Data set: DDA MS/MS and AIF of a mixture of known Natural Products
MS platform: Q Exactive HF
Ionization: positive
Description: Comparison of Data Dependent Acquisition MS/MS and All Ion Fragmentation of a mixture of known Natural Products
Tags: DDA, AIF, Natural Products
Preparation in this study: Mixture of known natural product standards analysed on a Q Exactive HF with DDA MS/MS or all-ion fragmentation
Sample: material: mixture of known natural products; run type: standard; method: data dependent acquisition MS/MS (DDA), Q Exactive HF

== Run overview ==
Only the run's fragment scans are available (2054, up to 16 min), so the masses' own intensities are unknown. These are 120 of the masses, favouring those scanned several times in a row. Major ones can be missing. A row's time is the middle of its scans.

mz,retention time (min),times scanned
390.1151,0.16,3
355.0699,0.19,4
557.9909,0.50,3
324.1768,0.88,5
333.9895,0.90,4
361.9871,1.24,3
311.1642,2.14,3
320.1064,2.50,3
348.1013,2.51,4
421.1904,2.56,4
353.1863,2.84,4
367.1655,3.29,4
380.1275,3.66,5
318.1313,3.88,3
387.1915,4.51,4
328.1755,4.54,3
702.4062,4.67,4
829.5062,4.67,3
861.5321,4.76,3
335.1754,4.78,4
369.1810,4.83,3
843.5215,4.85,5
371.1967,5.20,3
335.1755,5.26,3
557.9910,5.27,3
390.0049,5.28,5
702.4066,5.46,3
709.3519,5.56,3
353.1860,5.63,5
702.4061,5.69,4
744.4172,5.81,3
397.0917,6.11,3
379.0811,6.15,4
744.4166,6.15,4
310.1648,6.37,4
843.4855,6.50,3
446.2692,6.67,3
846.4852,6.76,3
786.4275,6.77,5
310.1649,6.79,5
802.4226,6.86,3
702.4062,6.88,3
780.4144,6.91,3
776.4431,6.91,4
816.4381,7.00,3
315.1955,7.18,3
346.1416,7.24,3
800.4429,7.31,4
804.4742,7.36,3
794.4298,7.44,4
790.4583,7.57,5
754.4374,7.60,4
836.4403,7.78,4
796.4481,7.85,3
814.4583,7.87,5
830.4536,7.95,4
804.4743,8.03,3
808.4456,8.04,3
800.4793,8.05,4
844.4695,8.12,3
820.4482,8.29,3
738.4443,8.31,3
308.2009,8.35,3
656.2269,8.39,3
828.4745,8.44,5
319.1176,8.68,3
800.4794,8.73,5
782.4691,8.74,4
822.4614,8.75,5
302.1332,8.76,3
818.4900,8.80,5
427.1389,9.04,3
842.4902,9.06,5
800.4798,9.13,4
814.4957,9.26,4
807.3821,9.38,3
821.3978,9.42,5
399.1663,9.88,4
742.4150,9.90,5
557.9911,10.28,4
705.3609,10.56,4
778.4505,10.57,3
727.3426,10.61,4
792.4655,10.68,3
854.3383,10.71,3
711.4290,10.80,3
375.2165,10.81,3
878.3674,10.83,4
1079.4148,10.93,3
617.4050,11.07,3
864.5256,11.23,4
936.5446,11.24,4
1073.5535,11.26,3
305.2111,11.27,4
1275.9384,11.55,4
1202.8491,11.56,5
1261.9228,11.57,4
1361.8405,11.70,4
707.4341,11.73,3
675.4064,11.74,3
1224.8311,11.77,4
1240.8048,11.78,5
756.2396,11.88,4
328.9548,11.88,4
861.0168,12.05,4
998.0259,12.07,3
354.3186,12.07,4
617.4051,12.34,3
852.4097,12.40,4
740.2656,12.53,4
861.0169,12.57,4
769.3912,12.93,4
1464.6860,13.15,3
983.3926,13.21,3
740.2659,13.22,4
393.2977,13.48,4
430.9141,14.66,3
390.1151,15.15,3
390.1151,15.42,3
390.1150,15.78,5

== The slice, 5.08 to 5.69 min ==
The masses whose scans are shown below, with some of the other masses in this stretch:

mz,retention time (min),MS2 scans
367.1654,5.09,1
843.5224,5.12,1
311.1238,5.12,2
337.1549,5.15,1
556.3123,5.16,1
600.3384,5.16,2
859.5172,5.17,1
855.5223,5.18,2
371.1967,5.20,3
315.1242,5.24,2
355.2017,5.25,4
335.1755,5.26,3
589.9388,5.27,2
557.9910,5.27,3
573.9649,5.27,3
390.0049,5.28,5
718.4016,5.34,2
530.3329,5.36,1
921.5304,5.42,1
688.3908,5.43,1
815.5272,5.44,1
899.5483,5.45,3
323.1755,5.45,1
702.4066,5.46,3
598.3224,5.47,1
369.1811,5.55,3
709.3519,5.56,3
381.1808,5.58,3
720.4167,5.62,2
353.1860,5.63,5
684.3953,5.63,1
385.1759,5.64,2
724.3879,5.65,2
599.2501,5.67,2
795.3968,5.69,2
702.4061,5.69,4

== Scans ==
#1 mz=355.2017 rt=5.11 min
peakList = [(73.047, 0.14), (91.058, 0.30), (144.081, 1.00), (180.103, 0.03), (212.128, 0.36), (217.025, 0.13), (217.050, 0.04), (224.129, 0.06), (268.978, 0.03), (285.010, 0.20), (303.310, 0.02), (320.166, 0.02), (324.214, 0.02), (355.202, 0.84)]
Assigned product ions: 224.129 C12H18NO3+, 212.128 C11H18NO3+, 144.081 C10H10N+. The ion is C21H27N2O3+.

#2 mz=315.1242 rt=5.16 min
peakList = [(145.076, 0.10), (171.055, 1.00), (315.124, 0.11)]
Peaks explained: 171.055 C10H7N2O+, 145.076 C9H9N2+. Ion C19H15N4O+, likely [M+H]+ of C19H14N4O; structure open.
Structure candidates for C19H14N4O [M+H]+, most likely first:
1,3-di(quinolin-6-yl)urea, O=C(Nc1ccc2ncccc2c1)Nc1ccc2ncccc2c1, p=27%
1,3-di(quinolin-8-yl)urea, O=C(Nc1cccc2cccnc12)Nc1cccc2cccnc12, p=7%
1,3-di(isoquinolin-5-yl)urea, O=C(Nc1cccc2cnccc12)Nc1cccc2cnccc12, p=4%
1,3-di(quinolin-5-yl)urea, O=C(Nc1cccc2ncccc12)Nc1cccc2ncccc12, p=3%
other, p=59%

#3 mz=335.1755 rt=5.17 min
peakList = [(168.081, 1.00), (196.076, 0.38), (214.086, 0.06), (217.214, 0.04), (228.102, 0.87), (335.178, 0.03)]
Fragment formulas: 228.102 C14H14NO2+, 168.081 C12H10N+. Ion C21H23N2O2+, likely [M+H]+ of C21H22N2O2; structure open.
Structure candidates, most likely first:
C=C(C(=O)OC)c1[nH]c2ccccc2c1CC[n+]1cccc(CC)c1 as [M]+, p=6%
Lochnericine, CCC12CC(C(=O)OC)=C3Nc4ccccc4C34CCN(CC3OC31)C42 as [M+H-H2O]+, p=5%
C=CC12C=CCN3CCC4(C(=C(C(=O)OC)C1)Nc1ccccc14)C32 as [M+H]+, p=4%
other, p=85%

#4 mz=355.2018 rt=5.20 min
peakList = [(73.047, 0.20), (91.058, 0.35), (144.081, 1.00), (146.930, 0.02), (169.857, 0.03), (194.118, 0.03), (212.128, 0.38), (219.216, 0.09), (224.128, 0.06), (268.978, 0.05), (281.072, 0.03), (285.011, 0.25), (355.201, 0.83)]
The ion is C21H27N2O3+. Likely class: Corynanthean-type alkaloids.

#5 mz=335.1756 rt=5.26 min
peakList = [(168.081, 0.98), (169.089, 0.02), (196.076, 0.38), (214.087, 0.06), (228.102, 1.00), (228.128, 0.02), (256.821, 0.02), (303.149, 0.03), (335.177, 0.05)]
Assigned product ions: 228.102 C14H14NO2+, 214.087 C13H12NO2+, 196.076 C13H10NO+, 168.081 C12H10N+. Ion C21H23N2O2+, likely [M+H]+ of C21H22N2O2; structure open.
Structure candidates, most likely first:
C=C(C(=O)OC)c1[nH]c2ccccc2c1CC[n+]1cccc(CC)c1 as [M]+, p=6%
Lochnericine, CCC12CC(C(=O)OC)=C3Nc4ccccc4C34CCN(CC3OC31)C42 as [M+H-H2O]+, p=5%
C=CC12C=CCN3CCC4(C(=C(C(=O)OC)C1)Nc1ccccc14)C32 as [M+H]+, p=4%
other, p=85%

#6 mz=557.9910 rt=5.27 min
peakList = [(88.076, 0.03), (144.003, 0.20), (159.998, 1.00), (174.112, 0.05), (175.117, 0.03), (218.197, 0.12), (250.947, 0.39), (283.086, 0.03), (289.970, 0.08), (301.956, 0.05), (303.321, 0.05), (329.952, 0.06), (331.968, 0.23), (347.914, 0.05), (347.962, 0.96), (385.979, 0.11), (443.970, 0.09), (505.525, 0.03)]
Reads as inorganic or metal-containing ion.

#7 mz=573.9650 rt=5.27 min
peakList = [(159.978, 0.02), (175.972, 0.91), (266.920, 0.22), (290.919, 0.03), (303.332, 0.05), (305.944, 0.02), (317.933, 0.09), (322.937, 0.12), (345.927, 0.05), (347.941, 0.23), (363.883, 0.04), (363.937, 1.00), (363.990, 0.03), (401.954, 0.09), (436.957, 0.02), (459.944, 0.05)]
Reads as inorganic or metal-containing ion.

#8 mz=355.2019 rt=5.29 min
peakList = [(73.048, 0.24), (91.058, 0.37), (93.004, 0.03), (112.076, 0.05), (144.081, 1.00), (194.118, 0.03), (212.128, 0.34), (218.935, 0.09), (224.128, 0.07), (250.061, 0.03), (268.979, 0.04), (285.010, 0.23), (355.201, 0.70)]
Peaks explained: 224.128 C12H18NO3+, 212.128 C11H18NO3+, 144.081 C10H10N+. The ion is C21H27N2O3+.

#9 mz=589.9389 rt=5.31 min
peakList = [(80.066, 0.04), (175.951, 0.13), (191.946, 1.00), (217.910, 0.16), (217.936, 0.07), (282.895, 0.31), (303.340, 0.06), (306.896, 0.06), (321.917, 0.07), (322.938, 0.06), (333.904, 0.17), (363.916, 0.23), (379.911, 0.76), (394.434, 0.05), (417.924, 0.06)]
Reads as inorganic or metal-containing ion.

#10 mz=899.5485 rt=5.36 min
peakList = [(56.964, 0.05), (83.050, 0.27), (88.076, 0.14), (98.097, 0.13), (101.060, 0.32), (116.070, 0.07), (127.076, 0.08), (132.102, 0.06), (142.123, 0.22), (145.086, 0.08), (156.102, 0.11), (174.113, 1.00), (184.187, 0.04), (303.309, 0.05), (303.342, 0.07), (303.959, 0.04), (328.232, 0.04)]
Fragment formulas: 174.113 C8H16NO3+, 142.123 C8H16NO+, 101.060 C5H9O2+, 98.097 C6H12N+, 88.076 C4H10NO+, 83.050 C5H7O+. The ion is C46H79N2O15+.

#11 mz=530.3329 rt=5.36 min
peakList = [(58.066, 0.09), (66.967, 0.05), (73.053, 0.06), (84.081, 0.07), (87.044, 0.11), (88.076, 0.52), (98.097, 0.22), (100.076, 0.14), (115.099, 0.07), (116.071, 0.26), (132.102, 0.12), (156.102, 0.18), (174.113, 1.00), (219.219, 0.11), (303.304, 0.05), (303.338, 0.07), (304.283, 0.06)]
Assigned ions: 174.113 C8H16NO3+, 156.102 C8H14NO2+, 116.071 C5H10NO2+, 100.076 C5H10NO+, 98.097 C6H12N+, 88.076 C4H10NO+. Ion formula probably C27H48NO9+.

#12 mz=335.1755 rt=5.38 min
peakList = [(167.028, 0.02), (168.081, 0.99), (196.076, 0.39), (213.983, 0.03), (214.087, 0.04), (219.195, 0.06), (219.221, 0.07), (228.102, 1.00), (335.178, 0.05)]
Assigned ions: 228.102 C14H14NO2+, 196.076 C13H10NO+, 168.081 C12H10N+. Ion C21H23N2O2+, likely [M+H]+ of C21H22N2O2; structure open.
Structure candidates, most likely first:
C=C(C(=O)OC)c1[nH]c2ccccc2c1CC[n+]1cccc(CC)c1 as [M]+, p=6%
Lochnericine, CCC12CC(C(=O)OC)=C3Nc4ccccc4C34CCN(CC3OC31)C42 as [M+H-H2O]+, p=5%
C=CC12C=CCN3CCC4(C(=C(C(=O)OC)C1)Nc1ccccc14)C32 as [M+H]+, p=4%
other, p=85%

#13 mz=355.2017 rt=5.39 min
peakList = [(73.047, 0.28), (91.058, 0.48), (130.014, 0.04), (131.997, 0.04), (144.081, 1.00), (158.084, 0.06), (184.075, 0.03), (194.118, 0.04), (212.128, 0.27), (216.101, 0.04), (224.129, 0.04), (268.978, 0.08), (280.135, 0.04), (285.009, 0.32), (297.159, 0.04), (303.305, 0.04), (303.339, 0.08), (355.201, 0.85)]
Peaks explained: 297.159 C18H21N2O2+, 216.101 C13H14NO2+, 212.128 C11H18NO3+, 144.081 C10H10N+. The ion is C21H27N2O3+.

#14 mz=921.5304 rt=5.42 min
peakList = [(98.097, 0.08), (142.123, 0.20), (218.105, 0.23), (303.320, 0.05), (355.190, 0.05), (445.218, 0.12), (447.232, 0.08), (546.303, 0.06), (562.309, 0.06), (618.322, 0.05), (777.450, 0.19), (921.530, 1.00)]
Fragments: 777.450 C39H66N2NaO12+, 142.123 C8H16NO+. [M+Na]+ of C46H78N2O15; best candidate, uncertain: Spiramycin III, CCC(=O)OC1CC(=O)OC(C)CC=CC=CC(OC2CCC(N(C)C)C(C)O2)C(C)CC(CC=O)C(OC2OC(C)C(OC3CC(C)(O)C(O)C(C)O3)C(N(C)C)C2O)C1OC.
Structure candidates for C46H78N2O15 [M+Na]+, most likely first:
Spiramycin III, CCC(=O)OC1CC(=O)OC(C)CC=CC=CC(OC2CCC(N(C)C)C(C)O2)C(C)CC(CC=O)C(OC2OC(C)C(OC3CC(C)(O)C(O)C(C)O3)C(N(C)C)C2O)C1OC, p=57%
CCC(=O)OC1C(OC2C(CC=O)CC(C)C(OC3CCC(N(C)C)C(C)O3)C=CC=CCC(C)OC(=O)CC(O)C2OC)OC(C)C(OC2CC(C)(O)C(O)C(C)O2)C1N(C)C, p=3%
other, p=40%

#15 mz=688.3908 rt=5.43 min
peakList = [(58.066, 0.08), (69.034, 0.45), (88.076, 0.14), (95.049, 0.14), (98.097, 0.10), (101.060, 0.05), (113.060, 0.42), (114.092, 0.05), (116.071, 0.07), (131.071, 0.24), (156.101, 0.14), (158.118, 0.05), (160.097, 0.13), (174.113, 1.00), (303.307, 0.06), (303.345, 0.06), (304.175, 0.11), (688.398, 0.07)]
Assigned product ions: 174.113 C8H16NO3+, 113.060 C6H9O2+, 69.034 C4H5O+. Ion C34H58NO13+, likely [M+H]+ of C34H57NO13; structure open. Likely class: Organooxygen compounds.

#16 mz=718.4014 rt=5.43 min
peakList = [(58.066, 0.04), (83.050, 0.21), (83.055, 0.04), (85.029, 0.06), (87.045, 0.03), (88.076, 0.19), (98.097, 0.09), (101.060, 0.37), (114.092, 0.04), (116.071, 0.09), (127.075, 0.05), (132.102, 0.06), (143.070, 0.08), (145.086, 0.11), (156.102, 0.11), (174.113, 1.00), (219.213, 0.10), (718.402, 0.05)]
Tentatively COC1C(O)CC(=O)OC(C)C(O)C=CC=CC(O)C(C)CC(CC=O)C1OC1OC(C)C(OC2CC(C)(O)C(O)C(C)O2)C(N(C)C)C1O or a related isomer (C35H59NO14, [M+H]+).
Structure candidates for C35H59NO14 [M+H]+, most likely first:
COC1C(O)CC(=O)OC(C)C(O)C=CC=CC(O)C(C)CC(CC=O)C1OC1OC(C)C(OC2CC(C)(O)C(O)C(C)O2)C(N(C)C)C1O, p=35%
other, p=65%

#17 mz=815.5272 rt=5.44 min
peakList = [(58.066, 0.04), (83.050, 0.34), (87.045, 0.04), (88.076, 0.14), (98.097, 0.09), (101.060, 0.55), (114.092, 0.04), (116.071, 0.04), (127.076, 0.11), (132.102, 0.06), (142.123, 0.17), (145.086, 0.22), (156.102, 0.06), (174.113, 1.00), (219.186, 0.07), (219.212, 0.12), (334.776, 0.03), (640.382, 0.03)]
Peaks explained: 174.113 C8H16NO3+, 101.060 C5H9O2+. Ion C42H75N2O13+, likely [M+H]+ of C42H74N2O13; structure open. Likely class: Organooxygen compounds.

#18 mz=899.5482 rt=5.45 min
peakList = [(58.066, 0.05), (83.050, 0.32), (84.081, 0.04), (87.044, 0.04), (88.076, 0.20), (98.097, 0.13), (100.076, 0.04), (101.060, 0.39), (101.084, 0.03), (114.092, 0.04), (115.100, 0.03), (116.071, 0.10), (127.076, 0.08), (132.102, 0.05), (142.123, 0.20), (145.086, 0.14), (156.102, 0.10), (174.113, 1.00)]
Elutes with scan 14, and the two masses fit one molecule, C46H78N2O15, as [M+Na]+ there and [M+H]+ here. The ion is then C46H79N2O15+.

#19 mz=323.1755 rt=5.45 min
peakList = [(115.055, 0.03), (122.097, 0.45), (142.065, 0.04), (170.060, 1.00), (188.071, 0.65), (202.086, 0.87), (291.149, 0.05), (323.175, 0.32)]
Fragments: 202.086 C12H12NO2+, 188.071 C11H10NO2+, 170.060 C11H8NO+, 122.097 C8H12N+. Ion C20H23N2O2+, likely [M+H]+ of C20H22N2O2; structure open.
Structure candidates for C20H22N2O2 [M+H]+, most likely first:
Akuammicine, CC=C1CN2CCC34C(=C(C(=O)OC)C1CC23)Nc1ccccc14, p=38%
other, p=62%

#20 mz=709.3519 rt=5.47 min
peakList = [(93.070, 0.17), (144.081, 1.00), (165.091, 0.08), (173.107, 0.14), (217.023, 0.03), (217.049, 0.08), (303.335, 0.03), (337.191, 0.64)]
Small ions: 173.107 C11H13N2+, 144.081 C10H10N+, 93.070 C7H9+.

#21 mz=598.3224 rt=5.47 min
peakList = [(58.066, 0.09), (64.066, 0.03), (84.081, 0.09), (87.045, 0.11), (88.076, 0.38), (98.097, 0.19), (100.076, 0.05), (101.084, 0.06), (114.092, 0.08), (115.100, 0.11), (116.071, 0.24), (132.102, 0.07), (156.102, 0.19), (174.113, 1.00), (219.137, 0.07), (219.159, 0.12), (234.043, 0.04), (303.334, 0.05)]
Fragment formulas: 174.113 C8H16NO3+, 88.076 C4H10NO+. Tentatively COC1C(OC(C)=O)CC(=O)OC(C)CC=CC=CC(=O)C(C)CC(CC=O)C1OC1OC(C)C(O)C(N(C)C)C1O or a related isomer (C30H47NO11, [M+H]+). Likely class: Organooxygen compounds.
Structure candidates for C30H47NO11 [M+H]+, most likely first:
COC1C(OC(C)=O)CC(=O)OC(C)CC=CC=CC(=O)C(C)CC(CC=O)C1OC1OC(C)C(O)C(N(C)C)C1O, p=41%
other, p=59%

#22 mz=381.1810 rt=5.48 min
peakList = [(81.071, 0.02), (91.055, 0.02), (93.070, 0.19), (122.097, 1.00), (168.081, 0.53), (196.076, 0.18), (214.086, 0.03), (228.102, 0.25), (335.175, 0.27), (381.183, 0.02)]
Ion C22H25N2O4+, likely [M+H]+ of C22H24N2O4; structure open.

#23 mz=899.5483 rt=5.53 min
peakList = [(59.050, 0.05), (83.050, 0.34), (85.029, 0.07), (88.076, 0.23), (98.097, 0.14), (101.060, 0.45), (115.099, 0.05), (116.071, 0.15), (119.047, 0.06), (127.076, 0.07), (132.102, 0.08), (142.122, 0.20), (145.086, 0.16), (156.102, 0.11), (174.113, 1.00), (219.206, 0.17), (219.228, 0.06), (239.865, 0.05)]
Appears at about the same time as scan 14, and together they fit one molecule, C46H78N2O15, as [M+Na]+ there and [M+H]+ here. So this ion is probably C46H79N2O15+.

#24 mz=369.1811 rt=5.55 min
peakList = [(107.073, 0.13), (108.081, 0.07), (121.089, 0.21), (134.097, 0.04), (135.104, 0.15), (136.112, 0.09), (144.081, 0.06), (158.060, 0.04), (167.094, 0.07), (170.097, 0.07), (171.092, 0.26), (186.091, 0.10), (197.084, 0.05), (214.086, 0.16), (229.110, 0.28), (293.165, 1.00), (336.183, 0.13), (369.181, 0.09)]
Assigned ions: 293.165 C19H21N2O+, 214.086 C13H12NO2+, 186.091 C12H12NO+, 171.092 C11H11N2+. Ion C21H25N2O4+, likely [M+H]+ of C21H24N2O4; structure open.

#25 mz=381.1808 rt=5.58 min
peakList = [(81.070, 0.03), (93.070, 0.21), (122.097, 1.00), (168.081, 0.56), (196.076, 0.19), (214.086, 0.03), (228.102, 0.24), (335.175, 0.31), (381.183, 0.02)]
Fragment formulas: 168.081 C12H10N+, 122.097 C8H12N+. Ion C22H25N2O4+, likely [M+H]+ of C22H24N2O4; structure open.

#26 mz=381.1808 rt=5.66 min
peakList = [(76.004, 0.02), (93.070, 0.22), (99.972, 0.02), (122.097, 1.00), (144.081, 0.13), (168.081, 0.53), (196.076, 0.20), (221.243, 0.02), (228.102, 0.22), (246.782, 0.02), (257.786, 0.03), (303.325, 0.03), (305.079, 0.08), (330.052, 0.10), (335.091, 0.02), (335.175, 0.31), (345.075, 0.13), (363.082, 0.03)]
Peaks explained: 335.175 C21H23N2O2+, 168.081 C12H10N+, 122.097 C8H12N+. Ion C22H25N2O4+, likely [M+H]+ of C22H24N2O4; structure open.

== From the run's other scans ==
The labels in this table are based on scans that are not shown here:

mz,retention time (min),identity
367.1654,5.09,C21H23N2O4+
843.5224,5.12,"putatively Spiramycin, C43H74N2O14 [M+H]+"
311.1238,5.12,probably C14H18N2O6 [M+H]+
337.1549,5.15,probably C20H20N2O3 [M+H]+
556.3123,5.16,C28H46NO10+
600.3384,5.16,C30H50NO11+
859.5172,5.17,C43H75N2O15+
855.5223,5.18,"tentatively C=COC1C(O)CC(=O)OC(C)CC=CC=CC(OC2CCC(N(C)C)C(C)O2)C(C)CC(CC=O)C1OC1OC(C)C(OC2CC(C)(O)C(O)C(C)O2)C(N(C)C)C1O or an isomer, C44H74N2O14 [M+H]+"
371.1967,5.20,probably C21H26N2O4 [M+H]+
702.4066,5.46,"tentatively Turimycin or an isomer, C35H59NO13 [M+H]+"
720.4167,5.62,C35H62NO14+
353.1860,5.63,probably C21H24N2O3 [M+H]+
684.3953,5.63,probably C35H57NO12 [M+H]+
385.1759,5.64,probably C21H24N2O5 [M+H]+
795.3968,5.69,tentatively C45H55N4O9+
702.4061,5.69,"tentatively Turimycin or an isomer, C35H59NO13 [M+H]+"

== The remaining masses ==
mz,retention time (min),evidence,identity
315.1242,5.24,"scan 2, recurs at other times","probably C19H14N4O [M+H]+ (perhaps background, or a peak's tail)"
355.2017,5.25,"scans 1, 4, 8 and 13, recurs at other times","C21H27N2O3+ (perhaps background, or a peak's tail)"
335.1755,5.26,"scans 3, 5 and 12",probably C21H22N2O2 [M+H]+
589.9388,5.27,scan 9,probably an inorganic or metal-containing ion
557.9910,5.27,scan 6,probably an inorganic or metal-containing ion
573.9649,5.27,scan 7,probably an inorganic or metal-containing ion
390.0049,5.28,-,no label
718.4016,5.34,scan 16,"tentatively COC1C(O)CC(=O)OC(C)C(O)C=CC=CC(O)C(C)CC(CC=O)C1OC1OC(C)C(OC2CC(C)(O)C(O)C(C)O2)C(N(C)C)C1O or an isomer, C35H59NO14 [M+H]+"
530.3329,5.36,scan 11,tentatively C27H48NO9+
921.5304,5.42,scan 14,"tentatively Spiramycin III, C46H78N2O15 [M+Na]+"
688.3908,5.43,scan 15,probably C34H57NO13 [M+H]+
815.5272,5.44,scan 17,probably C42H74N2O13 [M+H]+
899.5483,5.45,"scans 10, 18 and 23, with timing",probably [M+H]+ of the molecule that gives 921.5304 (tentatively Spiramycin III)
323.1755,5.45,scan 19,probably C20H22N2O2 [M+H]+
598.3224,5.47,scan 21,"tentatively COC1C(OC(C)=O)CC(=O)OC(C)CC=CC=CC(=O)C(C)CC(CC=O)C1OC1OC(C)C(O)C(N(C)C)C1O or an isomer, C30H47NO11 [M+H]+"
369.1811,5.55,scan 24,probably C21H24N2O4 [M+H]+
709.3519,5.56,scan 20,no label
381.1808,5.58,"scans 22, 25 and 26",probably C22H24N2O4 [M+H]+
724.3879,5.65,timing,probably [M+Na]+ of the molecule that gives 702.4061 (tentatively Turimycin or an isomer)
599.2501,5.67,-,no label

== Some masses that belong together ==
- At 5.42 min, 2 masses probably come from one molecule, tentatively Spiramycin III (C46H78N2O15): 921.5304 [M+Na]+ and 899.5483 [M+H]+.
- At 5.69 min, 2 masses probably come from one molecule, tentatively Turimycin or an isomer (C35H59NO13): 702.4061 [M+H]+ and 724.3879 [M+Na]+.